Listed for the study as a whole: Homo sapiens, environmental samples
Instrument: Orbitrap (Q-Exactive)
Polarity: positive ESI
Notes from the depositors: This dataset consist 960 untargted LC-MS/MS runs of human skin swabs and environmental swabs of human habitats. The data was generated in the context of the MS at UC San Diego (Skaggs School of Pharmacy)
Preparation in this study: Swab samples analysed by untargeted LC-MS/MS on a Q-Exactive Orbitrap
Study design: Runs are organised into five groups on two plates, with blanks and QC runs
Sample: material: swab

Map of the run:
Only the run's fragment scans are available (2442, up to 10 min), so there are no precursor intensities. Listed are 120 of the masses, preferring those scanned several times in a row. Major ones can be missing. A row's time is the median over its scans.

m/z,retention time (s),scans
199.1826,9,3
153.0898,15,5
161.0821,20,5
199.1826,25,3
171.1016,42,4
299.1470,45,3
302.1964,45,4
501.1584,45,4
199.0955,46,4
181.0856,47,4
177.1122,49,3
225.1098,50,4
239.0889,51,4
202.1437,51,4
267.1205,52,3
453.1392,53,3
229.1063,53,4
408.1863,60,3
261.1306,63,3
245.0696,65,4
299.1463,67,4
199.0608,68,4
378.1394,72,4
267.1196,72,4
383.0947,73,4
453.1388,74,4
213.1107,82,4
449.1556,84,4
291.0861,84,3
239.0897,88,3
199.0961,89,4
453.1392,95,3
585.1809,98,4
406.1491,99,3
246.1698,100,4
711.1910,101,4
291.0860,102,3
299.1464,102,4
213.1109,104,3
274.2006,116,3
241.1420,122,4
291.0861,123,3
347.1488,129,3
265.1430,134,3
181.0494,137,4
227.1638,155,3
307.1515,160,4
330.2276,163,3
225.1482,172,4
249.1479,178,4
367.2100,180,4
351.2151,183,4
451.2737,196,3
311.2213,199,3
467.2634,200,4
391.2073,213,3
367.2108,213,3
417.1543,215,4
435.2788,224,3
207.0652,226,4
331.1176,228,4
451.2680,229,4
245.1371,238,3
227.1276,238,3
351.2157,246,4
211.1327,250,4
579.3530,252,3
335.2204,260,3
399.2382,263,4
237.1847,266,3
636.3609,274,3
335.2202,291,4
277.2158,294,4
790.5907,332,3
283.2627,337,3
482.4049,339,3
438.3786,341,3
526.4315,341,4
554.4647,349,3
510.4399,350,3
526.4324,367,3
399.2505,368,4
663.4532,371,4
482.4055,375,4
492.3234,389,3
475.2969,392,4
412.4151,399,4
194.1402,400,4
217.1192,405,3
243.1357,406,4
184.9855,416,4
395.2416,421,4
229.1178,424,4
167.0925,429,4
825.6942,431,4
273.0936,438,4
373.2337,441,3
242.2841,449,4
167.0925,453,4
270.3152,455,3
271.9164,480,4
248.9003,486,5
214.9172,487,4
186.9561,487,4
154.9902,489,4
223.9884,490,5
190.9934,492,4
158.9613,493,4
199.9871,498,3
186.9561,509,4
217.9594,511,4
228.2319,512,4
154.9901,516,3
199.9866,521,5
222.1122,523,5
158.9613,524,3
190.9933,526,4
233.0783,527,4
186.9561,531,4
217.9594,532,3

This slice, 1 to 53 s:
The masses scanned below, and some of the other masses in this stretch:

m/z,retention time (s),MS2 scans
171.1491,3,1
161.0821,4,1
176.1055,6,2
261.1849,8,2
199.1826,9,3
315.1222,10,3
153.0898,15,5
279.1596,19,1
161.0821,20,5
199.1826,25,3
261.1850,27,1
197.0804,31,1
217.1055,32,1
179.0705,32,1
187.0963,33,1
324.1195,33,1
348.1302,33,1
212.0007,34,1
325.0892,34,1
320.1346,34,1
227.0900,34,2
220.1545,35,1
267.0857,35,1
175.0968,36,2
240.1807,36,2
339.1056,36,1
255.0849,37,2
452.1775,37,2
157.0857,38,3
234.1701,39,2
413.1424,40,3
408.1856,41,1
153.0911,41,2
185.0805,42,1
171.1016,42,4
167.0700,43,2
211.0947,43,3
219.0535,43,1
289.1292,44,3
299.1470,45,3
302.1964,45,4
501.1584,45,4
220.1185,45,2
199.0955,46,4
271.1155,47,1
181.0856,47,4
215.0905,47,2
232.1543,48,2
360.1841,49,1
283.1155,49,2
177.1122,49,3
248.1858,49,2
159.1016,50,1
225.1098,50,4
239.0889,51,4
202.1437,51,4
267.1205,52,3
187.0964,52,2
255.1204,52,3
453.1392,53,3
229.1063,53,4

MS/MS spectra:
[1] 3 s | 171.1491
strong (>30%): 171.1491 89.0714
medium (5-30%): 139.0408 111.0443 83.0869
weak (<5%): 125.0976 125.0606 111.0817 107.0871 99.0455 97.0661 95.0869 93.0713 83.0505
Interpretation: C9H19N2O+; most likely C9H18N2O as [M+H]+. No structure assigned.
Fragment ions: 171.1491 precursor | 89.0714 C3H9N2O+
Possible structures for C9H18N2O [M+H]+ (probability): 3-Cyclohexyl-1,1-dimethylurea, CN(C)C(=O)NC1CCCCC1, p=0.25 | 1-Cyclohexyl-3-ethylurea, CCNC(=O)NC1CCCCC1, p=0.05 | something else, p=0.70

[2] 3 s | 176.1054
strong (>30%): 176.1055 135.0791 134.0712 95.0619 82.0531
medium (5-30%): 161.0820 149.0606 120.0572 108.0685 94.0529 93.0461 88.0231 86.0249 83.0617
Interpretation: Fragments with one fitting formula: 161.0820 C8H9N4+, 134.0712 C7H8N3+. No confident formula. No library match.

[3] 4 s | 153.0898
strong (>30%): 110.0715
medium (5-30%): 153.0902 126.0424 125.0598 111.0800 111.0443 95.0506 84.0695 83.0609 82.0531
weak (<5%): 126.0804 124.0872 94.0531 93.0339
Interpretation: C9H13O2+; most likely C9H12O2 as [M+H]+. No structure assigned.

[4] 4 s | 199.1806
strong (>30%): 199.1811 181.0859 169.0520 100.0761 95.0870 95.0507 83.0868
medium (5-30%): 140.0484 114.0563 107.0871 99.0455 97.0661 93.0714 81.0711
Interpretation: Ion formula probably C11H23N2O+. This ion alone may not settle the call.

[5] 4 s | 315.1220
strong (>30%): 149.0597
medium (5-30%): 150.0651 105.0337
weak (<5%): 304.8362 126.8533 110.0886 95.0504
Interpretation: [M+H]+ of C18H18O5; probably Diethylene glycol dibenzoate, O=C(OCCOCCOC(=O)c1ccccc1)c1ccccc1 or a near isomer.
Fragment ions: 149.0597 C9H9O2+ | 105.0337 C7H5O+
Possible structures for C18H18O5 [M+H]+ (probability): Diethylene glycol dibenzoate, O=C(OCCOCCOC(=O)c1ccccc1)c1ccccc1, p=0.42 | something else, p=0.58

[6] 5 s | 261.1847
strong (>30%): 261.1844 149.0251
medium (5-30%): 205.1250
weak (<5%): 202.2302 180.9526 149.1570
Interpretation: Ion formula probably C17H25O2+. A better scan would help confirm this.

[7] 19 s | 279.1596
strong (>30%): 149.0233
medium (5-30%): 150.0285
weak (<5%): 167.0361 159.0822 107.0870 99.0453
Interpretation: [M+H]+ of C16H22O4; a weak lead is Dibutyl phthalate, CCCCOC(=O)c1ccccc1C(=O)OCCCC or something close to it.
Fragment ions: 149.0233 C8H5O3+

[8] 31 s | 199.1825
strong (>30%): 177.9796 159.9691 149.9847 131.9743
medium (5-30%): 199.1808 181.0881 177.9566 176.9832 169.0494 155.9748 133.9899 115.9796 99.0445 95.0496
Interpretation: No confident formula. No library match.

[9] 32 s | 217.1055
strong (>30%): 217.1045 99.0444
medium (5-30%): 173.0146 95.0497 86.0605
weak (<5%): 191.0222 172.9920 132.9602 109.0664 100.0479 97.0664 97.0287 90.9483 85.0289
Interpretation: Ion formula probably C9H14N4NaO+. A better scan would help confirm this.

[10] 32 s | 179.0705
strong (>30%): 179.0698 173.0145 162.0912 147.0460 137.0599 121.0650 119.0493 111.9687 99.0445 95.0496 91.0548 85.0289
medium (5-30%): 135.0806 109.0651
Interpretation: The ion is C10H11O3+.

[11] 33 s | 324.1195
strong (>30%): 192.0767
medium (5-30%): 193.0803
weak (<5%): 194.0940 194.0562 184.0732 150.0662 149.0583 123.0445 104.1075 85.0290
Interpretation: Neutral losses: C5H8O4 to 192.0767. Candidate ion formulas, none certain: C14H18N3O6+ 0.08. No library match.

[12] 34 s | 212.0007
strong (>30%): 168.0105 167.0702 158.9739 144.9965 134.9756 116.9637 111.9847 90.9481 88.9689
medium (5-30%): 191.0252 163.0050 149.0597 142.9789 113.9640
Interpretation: Likely iron adduct ion: FeC7H10NO3+.

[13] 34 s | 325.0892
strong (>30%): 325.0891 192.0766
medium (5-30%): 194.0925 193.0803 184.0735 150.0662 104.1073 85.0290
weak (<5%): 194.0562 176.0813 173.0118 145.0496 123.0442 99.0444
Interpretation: The ion is C13H18NaO8+. This ion alone may not settle the call.

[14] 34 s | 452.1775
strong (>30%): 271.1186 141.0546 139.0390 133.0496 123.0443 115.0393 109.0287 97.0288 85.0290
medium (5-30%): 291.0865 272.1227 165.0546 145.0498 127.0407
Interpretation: Ion formula probably C18H30NO12+.
Fragment ions: 291.0865 C15H15O6+ | 271.1186 C13H19O6+ | 165.0546 C9H9O3+ | 145.0498 C6H9O4+ | 141.0546 C7H9O3+ | 139.0390 C7H7O3+ | 133.0496 C5H9O4+ | 123.0443 C7H7O2+ | 115.0393 C5H7O3+ | 109.0287 C6H5O2+ | 97.0288 C5H5O2+ | 85.0290 C4H5O2+

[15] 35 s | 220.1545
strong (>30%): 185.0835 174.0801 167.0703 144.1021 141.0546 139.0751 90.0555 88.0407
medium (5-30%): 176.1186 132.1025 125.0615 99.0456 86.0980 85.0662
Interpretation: Ion formula probably C10H22NO4+. A better scan would help confirm this. Much of the strong signal is not assigned to this ion.

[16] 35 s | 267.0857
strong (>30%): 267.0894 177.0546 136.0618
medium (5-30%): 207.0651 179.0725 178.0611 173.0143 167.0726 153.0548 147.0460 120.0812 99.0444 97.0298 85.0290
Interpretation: Neutral losses: C2H4O2 to 207.0651. Fragments with one fitting formula: 153.0548 C8H9O3+, 136.0618 C5H6N5+, 120.0812 C8H10N+, 99.0444 C5H7O2+. Often a marker: 136.0618 (protonated adenine), 120.0812 (phenylalanine immonium); isomers are possible. No confident formula. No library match.

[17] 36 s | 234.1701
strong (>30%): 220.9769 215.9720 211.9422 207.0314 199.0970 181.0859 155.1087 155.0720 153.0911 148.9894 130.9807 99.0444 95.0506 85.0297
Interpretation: C11H24NO4+; most likely C11H20O4 as [M+NH4]+. No structure assigned. Much of the strong signal is not assigned to this ion.

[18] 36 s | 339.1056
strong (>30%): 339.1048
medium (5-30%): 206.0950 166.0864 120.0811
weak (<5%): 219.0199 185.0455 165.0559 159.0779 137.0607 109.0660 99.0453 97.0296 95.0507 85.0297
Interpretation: Fragments with one fitting formula: 166.0864 C9H12NO2+, 120.0811 C8H10N+. Often a marker: 120.0811 (phenylalanine immonium); isomers are possible. No confident formula. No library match.

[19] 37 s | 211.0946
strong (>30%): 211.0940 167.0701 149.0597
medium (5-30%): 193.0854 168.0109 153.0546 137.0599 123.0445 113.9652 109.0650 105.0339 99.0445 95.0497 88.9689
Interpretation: Ion formula probably C9H16NaO4+. A better scan would help confirm this.

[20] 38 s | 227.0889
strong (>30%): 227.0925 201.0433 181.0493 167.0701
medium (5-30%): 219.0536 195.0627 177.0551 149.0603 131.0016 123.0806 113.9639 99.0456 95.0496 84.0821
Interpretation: Neutral losses: CH4O to 195.0627. No confident formula. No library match.

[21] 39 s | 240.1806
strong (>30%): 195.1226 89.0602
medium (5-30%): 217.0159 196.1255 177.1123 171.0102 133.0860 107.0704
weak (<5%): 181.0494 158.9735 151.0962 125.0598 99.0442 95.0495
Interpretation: Likely 3,6,9,12-Tetraoxatetradecan-1-ol, CCOCCOCCOCCOCCO (C10H22O5, [M+NH4]+). Class: Organooxygen compounds.
Fragment ions: 195.1226 C8H19O5+ | 177.1123 C8H17O4+ | 151.0962 C6H15O4+ (piece *OCCOCCOCCO) | 107.0704 C4H11O3+ (piece *OCCOCCO) | 89.0602 C4H9O2+
Possible structures for C10H22O5 [M+NH4]+ (probability): 3,6,9,12-Tetraoxatetradecan-1-ol, CCOCCOCCOCCOCCO, p=0.70 | something else, p=0.30

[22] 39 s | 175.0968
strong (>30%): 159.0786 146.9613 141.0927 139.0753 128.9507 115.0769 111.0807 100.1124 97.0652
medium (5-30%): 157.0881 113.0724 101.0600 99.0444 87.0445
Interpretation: The ion is C8H15O4+. A better scan would help confirm this.

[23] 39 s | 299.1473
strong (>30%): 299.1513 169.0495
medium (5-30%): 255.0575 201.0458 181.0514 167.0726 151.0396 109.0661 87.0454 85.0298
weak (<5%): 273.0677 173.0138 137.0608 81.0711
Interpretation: Fragments with one fitting formula: 169.0495 C8H9O4+. No confident formula. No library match.

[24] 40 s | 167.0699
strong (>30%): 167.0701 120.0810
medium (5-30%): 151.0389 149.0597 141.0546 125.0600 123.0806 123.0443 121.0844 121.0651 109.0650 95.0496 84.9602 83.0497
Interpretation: Neutral losses: H2O to 149.0597, CH2O2 to 121.0651. Fragments with one fitting formula: 141.0546 C7H9O3+, 125.0600 C7H9O2+, 123.0443 C7H7O2+, 121.0651 C8H9O+, 109.0650 C7H9O+, 95.0496 C6H7O+, 83.0497 C5H7O+. No confident formula. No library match.

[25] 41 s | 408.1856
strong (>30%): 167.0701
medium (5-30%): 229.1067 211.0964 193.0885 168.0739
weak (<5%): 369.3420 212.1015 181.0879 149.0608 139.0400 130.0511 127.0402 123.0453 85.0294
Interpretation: [M+NH4]+ of C17H26O10; a weak lead is COc1cc(CC(O)CO)cc(OC)c1OC1OC(CO)C(O)C(O)C1O or something close to it.
Fragment ions: 229.1067 C11H17O5+ | 211.0964 C11H15O4+ | 167.0701 C9H11O3+

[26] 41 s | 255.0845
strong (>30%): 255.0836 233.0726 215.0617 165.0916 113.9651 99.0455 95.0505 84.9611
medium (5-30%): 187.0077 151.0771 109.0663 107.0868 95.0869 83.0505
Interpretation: Ion formula probably C10H16NaO6+. This ion alone may not settle the call.

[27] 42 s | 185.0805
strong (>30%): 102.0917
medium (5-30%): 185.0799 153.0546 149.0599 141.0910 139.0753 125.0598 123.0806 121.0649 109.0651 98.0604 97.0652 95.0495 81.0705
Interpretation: C9H13O4+; most likely C9H12O4 as [M+H]+. No structure assigned.
Fragment ions: 185.0799 precursor | 153.0546 C8H9O3+ | 149.0599 C9H9O2+ | 141.0910 C8H13O2+ | 139.0753 C8H11O2+ | 125.0598 C7H9O2+ | 121.0649 C8H9O+ | 109.0651 C7H9O+ | 97.0652 C6H9O+ | 95.0495 C6H7O+ | 81.0705 C6H9+

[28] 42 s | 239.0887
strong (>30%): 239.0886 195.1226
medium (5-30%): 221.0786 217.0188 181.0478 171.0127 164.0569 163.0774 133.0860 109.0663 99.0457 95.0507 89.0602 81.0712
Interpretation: The ion is C10H16NaO5+. A better scan would help confirm this.

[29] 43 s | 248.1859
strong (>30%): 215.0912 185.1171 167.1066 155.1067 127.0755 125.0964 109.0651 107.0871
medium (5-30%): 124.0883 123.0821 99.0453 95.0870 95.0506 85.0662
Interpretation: C12H26NO4+; most likely C12H22O4 as [M+NH4]+. No structure assigned.
Fragment ions: 185.1171 C10H17O3+ | 167.1066 C10H15O2+ | 155.1067 C9H15O2+ | 127.0755 C7H11O2+ | 109.0651 C7H9O+

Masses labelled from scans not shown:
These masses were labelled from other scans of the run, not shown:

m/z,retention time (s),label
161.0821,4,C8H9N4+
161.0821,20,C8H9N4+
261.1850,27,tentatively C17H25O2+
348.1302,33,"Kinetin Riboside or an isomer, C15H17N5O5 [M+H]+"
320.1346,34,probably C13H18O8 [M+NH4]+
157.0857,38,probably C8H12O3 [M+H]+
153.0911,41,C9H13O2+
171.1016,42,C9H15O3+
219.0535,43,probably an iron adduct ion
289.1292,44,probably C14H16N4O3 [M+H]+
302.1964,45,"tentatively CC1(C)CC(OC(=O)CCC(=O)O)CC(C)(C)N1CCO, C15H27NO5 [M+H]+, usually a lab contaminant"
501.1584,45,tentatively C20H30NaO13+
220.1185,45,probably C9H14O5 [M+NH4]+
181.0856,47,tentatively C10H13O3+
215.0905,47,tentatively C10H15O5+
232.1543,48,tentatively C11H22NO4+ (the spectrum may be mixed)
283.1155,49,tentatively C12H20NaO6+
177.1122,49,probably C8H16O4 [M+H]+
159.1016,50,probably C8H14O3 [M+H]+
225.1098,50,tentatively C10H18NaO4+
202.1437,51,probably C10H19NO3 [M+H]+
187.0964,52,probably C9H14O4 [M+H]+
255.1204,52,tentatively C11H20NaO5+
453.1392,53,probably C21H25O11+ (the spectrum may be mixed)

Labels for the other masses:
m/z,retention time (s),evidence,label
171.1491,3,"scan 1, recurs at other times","probably C9H18N2O [M+H]+ (perhaps background, or a peak's tail)"
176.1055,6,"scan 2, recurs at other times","not assigned (perhaps background, or a peak's tail)"
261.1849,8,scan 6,tentatively C17H25O2+
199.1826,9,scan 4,tentatively C11H23N2O+
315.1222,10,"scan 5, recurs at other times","likely Diethylene glycol dibenzoate or an isomer, C18H18O5 [M+H]+, usually a lab contaminant (perhaps background, or a peak's tail)"
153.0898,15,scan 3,probably C9H12O2 [M+H]+
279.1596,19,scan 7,"tentatively Dibutyl phthalate or an isomer, C16H22O4 [M+H]+, usually a lab contaminant"
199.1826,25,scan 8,not assigned
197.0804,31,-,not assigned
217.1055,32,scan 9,tentatively C9H14N4NaO+
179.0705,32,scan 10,probably C10H11O3+
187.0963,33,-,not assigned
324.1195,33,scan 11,not assigned
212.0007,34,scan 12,probably an iron adduct ion
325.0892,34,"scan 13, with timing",probably [M+Na]+ of the molecule that gives 320.1346 (C13H18O8)
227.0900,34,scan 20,not assigned
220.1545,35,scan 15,tentatively C10H22NO4+ (the spectrum may be mixed)
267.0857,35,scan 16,not assigned
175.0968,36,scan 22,probably C8H15O4+
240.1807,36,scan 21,"likely 3,6,9,12-Tetraoxatetradecan-1-ol, C10H22O5 [M+NH4]+, usually a lab contaminant"
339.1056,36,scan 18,not assigned
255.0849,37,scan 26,tentatively C10H16NaO6+
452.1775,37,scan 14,tentatively C18H30NO12+
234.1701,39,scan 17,probably C11H20O4 [M+NH4]+ (the spectrum may be mixed)
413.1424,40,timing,probably [M+Na]+ of the molecule that gives 408.1856 (tentatively COc1cc(CC(O)CO)cc(OC)c1OC1OC(CO)C(O)C(O)C1O or an isomer)
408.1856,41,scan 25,"tentatively COc1cc(CC(O)CO)cc(OC)c1OC1OC(CO)C(O)C(O)C1O or an isomer, C17H26O10 [M+NH4]+"
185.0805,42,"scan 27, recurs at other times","probably C9H12O4 [M+H]+ (perhaps background, or a peak's tail)"
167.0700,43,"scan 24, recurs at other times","not assigned (perhaps background, or a peak's tail)"
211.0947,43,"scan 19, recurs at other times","tentatively C9H16NaO4+ (perhaps background, or a peak's tail)"
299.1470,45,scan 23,not assigned
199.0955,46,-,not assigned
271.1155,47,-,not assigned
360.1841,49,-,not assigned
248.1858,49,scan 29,probably C12H22O4 [M+NH4]+
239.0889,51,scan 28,probably C10H16NaO5+
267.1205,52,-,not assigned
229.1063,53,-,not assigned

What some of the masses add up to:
- At 34 s, 2 masses probably come from one molecule, C13H18O8: 320.1346 [M+NH4]+ and 325.0892 [M+Na]+.
- At 41 s, 2 masses probably come from one molecule, tentatively COc1cc(CC(O)CO)cc(OC)c1OC1OC(CO)C(O)C(O)C1O or an isomer (C17H26O10): 408.1856 [M+NH4]+ and 413.1424 [M+Na]+.